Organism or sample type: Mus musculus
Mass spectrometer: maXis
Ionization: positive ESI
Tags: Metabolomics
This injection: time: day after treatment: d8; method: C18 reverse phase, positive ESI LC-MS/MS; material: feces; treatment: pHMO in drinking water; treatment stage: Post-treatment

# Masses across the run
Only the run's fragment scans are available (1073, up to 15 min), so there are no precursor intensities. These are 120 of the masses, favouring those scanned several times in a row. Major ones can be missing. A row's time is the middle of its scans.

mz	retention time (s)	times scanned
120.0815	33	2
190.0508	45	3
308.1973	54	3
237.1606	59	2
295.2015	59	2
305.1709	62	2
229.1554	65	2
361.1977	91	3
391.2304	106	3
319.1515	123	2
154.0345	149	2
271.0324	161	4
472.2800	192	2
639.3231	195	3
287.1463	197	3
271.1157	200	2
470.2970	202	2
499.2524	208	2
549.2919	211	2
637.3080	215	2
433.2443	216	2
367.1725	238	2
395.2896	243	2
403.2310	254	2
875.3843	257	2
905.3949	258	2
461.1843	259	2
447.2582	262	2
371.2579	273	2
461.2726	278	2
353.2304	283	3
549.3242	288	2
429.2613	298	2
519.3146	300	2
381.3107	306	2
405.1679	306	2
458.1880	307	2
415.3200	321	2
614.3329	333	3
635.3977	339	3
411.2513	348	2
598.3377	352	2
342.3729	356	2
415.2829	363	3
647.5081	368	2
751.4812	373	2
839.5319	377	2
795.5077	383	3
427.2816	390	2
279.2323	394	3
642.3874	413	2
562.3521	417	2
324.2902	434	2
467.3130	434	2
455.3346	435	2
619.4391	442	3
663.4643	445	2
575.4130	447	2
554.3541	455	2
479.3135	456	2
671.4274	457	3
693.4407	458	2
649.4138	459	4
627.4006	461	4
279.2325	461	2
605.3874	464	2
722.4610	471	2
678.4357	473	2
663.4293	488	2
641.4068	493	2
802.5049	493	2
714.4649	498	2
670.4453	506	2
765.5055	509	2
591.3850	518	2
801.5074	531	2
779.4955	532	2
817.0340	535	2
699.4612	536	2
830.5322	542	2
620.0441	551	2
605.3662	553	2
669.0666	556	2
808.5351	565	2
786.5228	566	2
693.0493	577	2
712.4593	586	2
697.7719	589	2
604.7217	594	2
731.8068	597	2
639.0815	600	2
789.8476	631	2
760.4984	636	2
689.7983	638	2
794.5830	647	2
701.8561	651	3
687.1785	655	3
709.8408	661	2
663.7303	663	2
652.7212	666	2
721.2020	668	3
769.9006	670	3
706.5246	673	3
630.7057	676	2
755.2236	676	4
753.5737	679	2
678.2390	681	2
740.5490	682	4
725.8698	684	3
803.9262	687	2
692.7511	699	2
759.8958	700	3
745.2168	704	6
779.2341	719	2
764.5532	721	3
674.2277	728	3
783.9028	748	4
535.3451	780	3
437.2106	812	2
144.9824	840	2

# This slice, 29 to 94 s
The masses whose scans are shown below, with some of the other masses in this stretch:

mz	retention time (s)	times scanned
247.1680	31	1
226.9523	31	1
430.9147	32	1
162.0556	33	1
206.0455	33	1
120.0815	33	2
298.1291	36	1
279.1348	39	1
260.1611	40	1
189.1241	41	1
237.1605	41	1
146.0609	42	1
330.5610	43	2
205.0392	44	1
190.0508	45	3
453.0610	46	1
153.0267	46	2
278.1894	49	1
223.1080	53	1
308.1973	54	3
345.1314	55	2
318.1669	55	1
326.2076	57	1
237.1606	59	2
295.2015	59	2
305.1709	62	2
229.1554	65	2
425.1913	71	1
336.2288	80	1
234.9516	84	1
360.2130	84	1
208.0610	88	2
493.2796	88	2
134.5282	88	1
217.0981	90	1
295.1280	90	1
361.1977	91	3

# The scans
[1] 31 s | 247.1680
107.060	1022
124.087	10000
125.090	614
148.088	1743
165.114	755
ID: Tentative composition C12H19N6+. Confidence 0.74.
Annotated peaks:
- 107.060 C6H7N2+
- 124.087 C6H10N3+
- 148.088 C8H10N3+ loss of C4H9N3
- 165.114 C8H13N4+ loss of C4H6N2

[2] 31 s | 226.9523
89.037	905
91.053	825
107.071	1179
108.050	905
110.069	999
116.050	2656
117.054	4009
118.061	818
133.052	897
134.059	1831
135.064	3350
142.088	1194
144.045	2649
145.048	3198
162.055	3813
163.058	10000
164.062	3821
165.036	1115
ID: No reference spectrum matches. Formula: undetermined.

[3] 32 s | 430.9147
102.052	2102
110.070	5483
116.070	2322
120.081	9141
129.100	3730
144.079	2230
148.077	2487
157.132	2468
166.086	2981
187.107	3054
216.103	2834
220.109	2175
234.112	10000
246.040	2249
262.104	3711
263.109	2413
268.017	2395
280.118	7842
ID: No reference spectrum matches. Formula: undetermined. Low-mass fragments fit 120.081 C8H10N+, 116.070 C5H10NO2+.

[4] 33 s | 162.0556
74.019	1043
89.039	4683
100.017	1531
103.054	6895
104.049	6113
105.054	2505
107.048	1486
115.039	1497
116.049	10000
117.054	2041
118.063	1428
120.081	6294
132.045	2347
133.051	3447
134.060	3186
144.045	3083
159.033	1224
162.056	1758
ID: Likely formula C9H7NO2 ([M+H]+, ion C9H8NO2+). Confidence 0.86.
Ranked candidates for C9H7NO2 [M+H]+:
- Jineol, Oc1cnc2c(O)cccc2c1: 6%
- 2-oxo-1,3-dihydroindole-3-carbaldehyde, O=CC1C(=O)Nc2ccccc21: 4%
- something else: 90%
Annotated peaks:
- 89.039 C7H5+ loss of C2H3NO2
- 103.054 C8H7+ loss of CHNO2
- 104.049 C7H6N+ loss of C2H2O2
- 107.048 C7H7O+ loss of C2HNO
- 116.049 C8H6N+ loss of CH2O2
- 132.045 C8H6NO+ loss of CH2O
- 134.060 C8H8NO+ loss of CO
- 144.045 C9H6NO+ loss of H2O
- 162.056 precursor

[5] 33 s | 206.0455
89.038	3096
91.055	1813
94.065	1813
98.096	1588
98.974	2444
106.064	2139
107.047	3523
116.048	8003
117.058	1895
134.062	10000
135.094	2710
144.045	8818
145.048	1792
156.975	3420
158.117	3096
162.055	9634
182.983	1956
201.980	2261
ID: Likely formula C10H7NO4 ([M+H]+, ion C10H8NO4+). Some main peaks are unassigned, so the spectrum may be mixed.

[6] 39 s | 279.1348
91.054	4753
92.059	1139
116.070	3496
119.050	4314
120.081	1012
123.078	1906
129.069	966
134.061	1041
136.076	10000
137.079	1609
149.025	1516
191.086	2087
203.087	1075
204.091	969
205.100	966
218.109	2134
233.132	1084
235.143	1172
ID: Likely formula C14H18N2O4 ([M+H]+, ion C14H19N2O4+). Confidence 0.84. Class: Carboxylic acids and derivatives.
Annotated peaks:
- 91.054 C7H7+
- 116.070 C5H10NO2+
- 119.050 C8H7O+
- 120.081 C8H10N+
- 129.069 C10H9+
- 134.061 C8H8NO+
- 136.076 C8H10NO+
- 235.143 C13H19N2O2+ loss of CO2

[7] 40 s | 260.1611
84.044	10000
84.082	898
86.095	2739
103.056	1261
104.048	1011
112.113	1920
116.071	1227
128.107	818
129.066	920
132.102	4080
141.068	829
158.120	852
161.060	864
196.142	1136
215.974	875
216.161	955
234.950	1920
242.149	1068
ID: Tentative composition C11H22N3O4+. Confidence 0.54.
Annotated peaks:
- 84.044 C4H6NO+
- 84.082 C5H10N+
- 86.095 C5H12N+
- 104.048 C7H6N+
- 112.113 C7H14N+
- 116.071 C5H10NO2+
- 128.107 C7H14NO+
- 129.066 C5H9N2O2+
- 132.102 C6H14NO2+
- 242.149 C11H20N3O3+ loss of H2O

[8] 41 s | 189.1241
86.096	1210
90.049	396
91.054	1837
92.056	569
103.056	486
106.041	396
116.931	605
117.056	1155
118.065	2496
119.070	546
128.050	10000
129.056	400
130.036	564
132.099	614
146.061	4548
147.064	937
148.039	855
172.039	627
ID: The ion is C8H17N2O3+. This scan alone may not settle the call. Some main peaks are unassigned, so the spectrum may be mixed.

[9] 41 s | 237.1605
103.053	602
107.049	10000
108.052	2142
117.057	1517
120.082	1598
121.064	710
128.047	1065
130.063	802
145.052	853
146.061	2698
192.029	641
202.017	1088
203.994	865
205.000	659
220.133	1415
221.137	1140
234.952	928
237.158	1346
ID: Tentative composition C13H21N2O2+. Confidence 0.79.
Ranked candidates for C13H20N2O2 [M+H]+:
- N-(4-aminobutyl)-3-(4-hydroxyphenyl)propanimidic acid, NCCCCNC(=O)CCc1ccc(O)cc1: 16%
- N-(3-aminopropyl)-2-(4-ethoxyphenyl)acetamide, CCOc1ccc(CC(=O)NCCCN)cc1: 8%
- NCCCCCNC(=O)Cc1ccc(O)cc1 (in silico): 3%
- something else: 73%
Annotated peaks:
- 103.053 C8H7+
- 107.049 C7H7O+
- 120.082 C8H10N+
- 121.064 C8H9O+
- 220.133 C13H18NO2+ loss of NH3
- 237.158 precursor

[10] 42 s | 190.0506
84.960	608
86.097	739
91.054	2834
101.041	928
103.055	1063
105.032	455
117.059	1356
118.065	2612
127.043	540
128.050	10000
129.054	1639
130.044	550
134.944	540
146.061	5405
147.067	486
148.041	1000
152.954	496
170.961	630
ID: Likely formula C10H7NO3 ([M+H]+, ion C10H8NO3+). This scan alone may not settle the call. Confidence 0.86.
Annotated peaks:
- 91.054 C7H7+ loss of C3HNO3
- 103.055 C8H7+ loss of C2HNO3
- 118.065 C8H8N+ loss of C2O3
- 128.050 C9H6N+ loss of CH2O3
- 146.061 C9H8NO+ loss of CO2

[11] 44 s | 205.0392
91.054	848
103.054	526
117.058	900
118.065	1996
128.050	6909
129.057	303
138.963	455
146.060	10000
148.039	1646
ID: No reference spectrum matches. Formula: undetermined. Low-mass fragments fit 128.050 C9H6N+, 103.054 C8H7+.

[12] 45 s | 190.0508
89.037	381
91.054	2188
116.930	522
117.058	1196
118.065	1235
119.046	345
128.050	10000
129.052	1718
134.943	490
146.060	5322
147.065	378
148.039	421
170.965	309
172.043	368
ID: Level 3: related to the [M+H]+ ion of 2-oxo-1,2,3,4-tetrahydroquinoline-4-carboxylic acid, O=C1CC(C(=O)O)c2ccccc2N1, with -H2 (-2.0157 Da). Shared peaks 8, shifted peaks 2. That gives C10H7NO3 ([M+H]+). The link is tentative.
Annotated peaks:
- 91.054 C7H7+ loss of C3HNO3
- 118.065 C8H8N+ loss of C2O3
- 128.050 C9H6N+ loss of CH2O3
- 146.060 C9H8NO+ loss of CO2

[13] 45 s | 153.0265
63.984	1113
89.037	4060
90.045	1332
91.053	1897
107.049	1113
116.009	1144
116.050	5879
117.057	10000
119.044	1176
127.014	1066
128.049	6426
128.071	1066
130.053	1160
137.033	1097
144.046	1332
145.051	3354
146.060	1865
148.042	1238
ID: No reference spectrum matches. Formula: undetermined.

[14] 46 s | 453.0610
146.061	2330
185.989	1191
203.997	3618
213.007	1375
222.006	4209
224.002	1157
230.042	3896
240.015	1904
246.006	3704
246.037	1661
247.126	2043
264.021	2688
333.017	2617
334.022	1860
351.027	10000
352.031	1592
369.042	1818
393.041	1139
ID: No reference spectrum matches. Formula: undetermined. Mass differences fit C2H4O2 to 393.041.

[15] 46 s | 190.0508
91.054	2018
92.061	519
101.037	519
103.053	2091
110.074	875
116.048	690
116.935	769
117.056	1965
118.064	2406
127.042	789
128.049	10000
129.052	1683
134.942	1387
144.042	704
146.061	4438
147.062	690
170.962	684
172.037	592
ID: The ion is C10H8NO3+. Confidence 1.00.
Ranked candidates:
- 2-hydroxyquinolin-1-ium-1-carboxylic acid, O=C(O)[n+]1c(O)ccc2ccccc21 as [M+H]+: 23%
- quinolin-8-yl hydrogen carbonate, O=C(O)Oc1cccc2cccnc12 as [M+H]+: 13%
- 1-oxoisoquinoline-2-carboxylic acid, O=C(O)n1ccc2ccccc2c1=O as [M+H]+: 10%
- 4-oxoquinoline-1-carboxylic acid, O=C(O)n1ccc(=O)c2ccccc21 as [M+H]+: 7%
- something else: 47%
Annotated peaks:
- 91.054 C7H7+ loss of C3HNO3
- 101.037 C8H5+ loss of C2H3NO3
- 103.053 C8H7+ loss of C2HNO3
- 116.048 C8H6N+ loss of C2H2O3
- 118.064 C8H8N+ loss of C2O3
- 128.049 C9H6N+ loss of CH2O3
- 146.061 C9H8NO+ loss of CO2

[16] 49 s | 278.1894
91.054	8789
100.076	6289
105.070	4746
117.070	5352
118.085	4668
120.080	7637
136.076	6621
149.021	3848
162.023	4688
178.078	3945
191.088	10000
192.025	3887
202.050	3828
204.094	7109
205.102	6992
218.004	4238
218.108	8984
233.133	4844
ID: The ion is C20H24N+. Some main peaks are unassigned, so the spectrum may be mixed.

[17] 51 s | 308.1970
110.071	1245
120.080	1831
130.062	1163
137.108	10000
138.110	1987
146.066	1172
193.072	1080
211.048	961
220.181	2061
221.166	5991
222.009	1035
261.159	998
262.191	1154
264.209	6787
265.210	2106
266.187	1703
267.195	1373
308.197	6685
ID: Likely formula C16H25N3O3 ([M+H]+, ion C16H26N3O3+). Confidence 0.80.
Annotated peaks:
- 110.071 C5H8N3+
- 120.080 C8H10N+
- 137.108 C8H13N2+
- 220.181 C13H22N3+ loss of C3H4O3
- 221.166 C13H21N2O+ loss of C3H5NO2
- 261.159 C15H21N2O2+ loss of CH5NO
- 262.191 C15H24N3O+ loss of CH2O2
- 264.209 C15H26N3O+ loss of CO2
- 266.187 C14H24N3O2+ loss of C2H2O
- 308.197 precursor

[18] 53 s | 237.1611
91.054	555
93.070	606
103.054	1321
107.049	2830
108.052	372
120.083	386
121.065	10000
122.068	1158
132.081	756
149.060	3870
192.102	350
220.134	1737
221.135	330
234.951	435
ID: Likely formula C13H20N2O2 ([M+H]+, ion C13H21N2O2+). Confidence 0.98.
Ranked candidates for C13H20N2O2 [M+H]+:
- NCCCCNC(=O)CCc1cccc(O)c1 (in silico): 17%
- N-(4-aminobutyl)-3-(2-hydroxyphenyl)propanamide, NCCCCNC(=O)CCc1ccccc1O: 5%
- something else: 78%
Annotated peaks:
- 91.054 C7H7+
- 93.070 C7H9+
- 103.054 C8H7+
- 107.049 C7H7O+
- 121.065 C8H9O+
- 132.081 C9H10N+
- 149.060 C9H9O2+ loss of C4H12N2
- 220.134 C13H18NO2+ loss of NH3

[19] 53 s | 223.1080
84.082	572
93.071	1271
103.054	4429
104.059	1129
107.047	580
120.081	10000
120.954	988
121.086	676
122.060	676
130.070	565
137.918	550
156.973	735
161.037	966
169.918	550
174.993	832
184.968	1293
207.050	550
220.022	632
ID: Likely formula C11H14N2O3 ([M+H]+, ion C11H15N2O3+). Confidence 0.87.
Annotated peaks:
- 103.054 C8H7+
- 120.081 C8H10N+
- 122.060 C7H8NO+

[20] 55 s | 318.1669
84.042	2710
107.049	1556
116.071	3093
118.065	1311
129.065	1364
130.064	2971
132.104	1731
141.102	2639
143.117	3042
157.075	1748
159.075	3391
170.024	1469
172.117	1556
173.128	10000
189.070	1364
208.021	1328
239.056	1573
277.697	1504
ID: Tentative composition C13H24N3O6+. This spectrum alone may not be enough to confirm it. Confidence 0.71.
Annotated peaks:
- 107.049 C7H7O+
- 116.071 C5H10NO2+
- 118.065 C8H8N+
- 129.065 C5H9N2O2+
- 130.064 C9H8N+
- 141.102 C7H13N2O+
- 143.117 C7H15N2O+
- 157.075 C10H9N2+
- 159.075 C6H11N2O3+
- 173.128 C8H17N2O2+

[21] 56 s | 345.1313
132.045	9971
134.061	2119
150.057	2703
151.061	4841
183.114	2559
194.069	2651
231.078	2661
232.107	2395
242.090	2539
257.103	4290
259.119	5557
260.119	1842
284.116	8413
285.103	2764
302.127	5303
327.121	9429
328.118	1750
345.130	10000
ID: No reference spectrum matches. Formula: undetermined. Mass differences fit H2O to 327.121, HNCO to 302.127.

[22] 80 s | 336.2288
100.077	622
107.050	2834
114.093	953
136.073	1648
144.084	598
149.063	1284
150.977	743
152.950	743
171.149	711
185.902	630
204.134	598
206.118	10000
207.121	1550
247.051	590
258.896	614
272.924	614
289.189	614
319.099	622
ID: Likely formula C18H29N3O3 ([M+H]+, ion C18H30N3O3+). This scan alone may not settle the call. Confidence 0.91.
Ranked candidates for C18H29N3O3 [M+H]+:
- CC(=O)NCCCCNCCCNC(=O)CCc1ccc(O)cc1 (in silico): 20%
- something else: 80%
Annotated peaks:
- 107.050 C7H7O+
- 171.149 C9H19N2O+
- 204.134 C8H18N3O3+
- 206.118 C12H16NO2+
- 289.189 C17H25N2O2+ loss of CH5NO

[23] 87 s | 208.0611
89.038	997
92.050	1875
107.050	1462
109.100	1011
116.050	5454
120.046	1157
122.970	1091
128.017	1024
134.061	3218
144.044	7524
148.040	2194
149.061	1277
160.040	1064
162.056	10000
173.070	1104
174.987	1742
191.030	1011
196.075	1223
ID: Tentative composition C10H10NO4+. Confidence 0.86.
Annotated peaks:
- 89.038 C7H5+
- 92.050 C6H6N+
- 107.050 C7H7O+
- 116.050 C8H6N+ loss of C2H4O4
- 134.061 C8H8NO+ loss of C2H2O3
- 144.044 C9H6NO+ loss of CH2O2 + H2O
- 148.040 C8H6NO2+ loss of C2H4O2
- 149.061 C9H9O2+ loss of CHNO2
- 160.040 C9H6NO2+ loss of CH4O2
- 162.056 C9H8NO2+ loss of CH2O2

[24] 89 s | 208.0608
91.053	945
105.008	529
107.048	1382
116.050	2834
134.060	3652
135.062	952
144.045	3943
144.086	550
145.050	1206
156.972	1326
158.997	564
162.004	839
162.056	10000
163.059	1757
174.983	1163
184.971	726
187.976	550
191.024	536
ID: The ion is C10H10NO4+. This scan alone may not settle the call.

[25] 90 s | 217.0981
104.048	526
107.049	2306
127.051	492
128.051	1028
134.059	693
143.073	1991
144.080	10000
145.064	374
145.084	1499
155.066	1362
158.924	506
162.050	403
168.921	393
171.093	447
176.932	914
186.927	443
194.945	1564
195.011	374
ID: Likely formula C12H12N2O2 ([M+H]+, ion C12H13N2O2+). Confidence 0.92.
Annotated peaks:
- 107.049 C7H7O+
- 127.051 C5H7N2O2+ loss of C7H6
- 134.059 C8H8NO+ loss of C4H5NO
- 144.080 C10H10N+ loss of C2H3NO2

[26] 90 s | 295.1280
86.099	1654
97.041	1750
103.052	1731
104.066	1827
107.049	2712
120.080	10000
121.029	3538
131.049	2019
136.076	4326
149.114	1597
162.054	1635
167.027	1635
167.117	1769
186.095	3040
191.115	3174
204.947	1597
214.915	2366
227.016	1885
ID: Tentative composition C14H19N2O5+.

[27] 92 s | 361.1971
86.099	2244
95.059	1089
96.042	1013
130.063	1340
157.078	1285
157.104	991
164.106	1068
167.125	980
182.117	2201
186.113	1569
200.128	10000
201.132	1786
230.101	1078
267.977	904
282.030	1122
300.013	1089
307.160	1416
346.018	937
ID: The ion is C16H29N2O7+. This scan alone may not settle the call. Confidence 0.92.
Annotated peaks:
- 95.059 C5H7N2+
- 164.106 C10H14NO+
- 182.117 C10H16NO2+
- 186.113 C9H16NO3+
- 200.128 C10H18NO3+
- 230.101 C10H16NO5+

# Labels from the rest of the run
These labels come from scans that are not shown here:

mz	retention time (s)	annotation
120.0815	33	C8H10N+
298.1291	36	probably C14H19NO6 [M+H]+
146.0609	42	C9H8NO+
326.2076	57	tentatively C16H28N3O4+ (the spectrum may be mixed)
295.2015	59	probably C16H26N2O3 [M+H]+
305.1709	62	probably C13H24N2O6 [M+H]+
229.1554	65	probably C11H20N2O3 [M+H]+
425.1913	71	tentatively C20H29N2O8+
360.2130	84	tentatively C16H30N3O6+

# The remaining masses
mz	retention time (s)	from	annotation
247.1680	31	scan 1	tentatively C12H19N6+
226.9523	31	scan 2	unlabelled
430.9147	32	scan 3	unlabelled
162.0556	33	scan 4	probably C9H7NO2 [M+H]+
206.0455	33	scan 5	probably C10H7NO4 [M+H]+ (the spectrum may be mixed)
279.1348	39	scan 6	probably C14H18N2O4 [M+H]+
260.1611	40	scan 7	tentatively C11H22N3O4+
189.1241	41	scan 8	probably C8H17N2O3+ (the spectrum may be mixed)
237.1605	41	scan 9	tentatively C13H21N2O2+
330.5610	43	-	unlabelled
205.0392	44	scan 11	unlabelled
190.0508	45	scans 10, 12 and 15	probably C10H7NO3 [M+H]+
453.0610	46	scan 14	unlabelled
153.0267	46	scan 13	unlabelled
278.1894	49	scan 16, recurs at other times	probably C20H24N+ (the spectrum may be mixed) (perhaps background, or a peak's tail)
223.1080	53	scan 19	probably C11H14N2O3 [M+H]+
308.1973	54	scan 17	probably C16H25N3O3 [M+H]+
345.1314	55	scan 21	unlabelled
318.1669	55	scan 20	tentatively C13H24N3O6+
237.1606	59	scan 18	probably C13H20N2O2 [M+H]+
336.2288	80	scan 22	probably C18H29N3O3 [M+H]+
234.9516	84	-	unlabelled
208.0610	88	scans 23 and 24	tentatively C10H10NO4+
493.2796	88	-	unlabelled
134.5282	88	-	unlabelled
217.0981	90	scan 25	probably C12H12N2O2 [M+H]+
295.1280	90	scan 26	tentatively C14H19N2O5+
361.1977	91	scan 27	probably C16H29N2O7+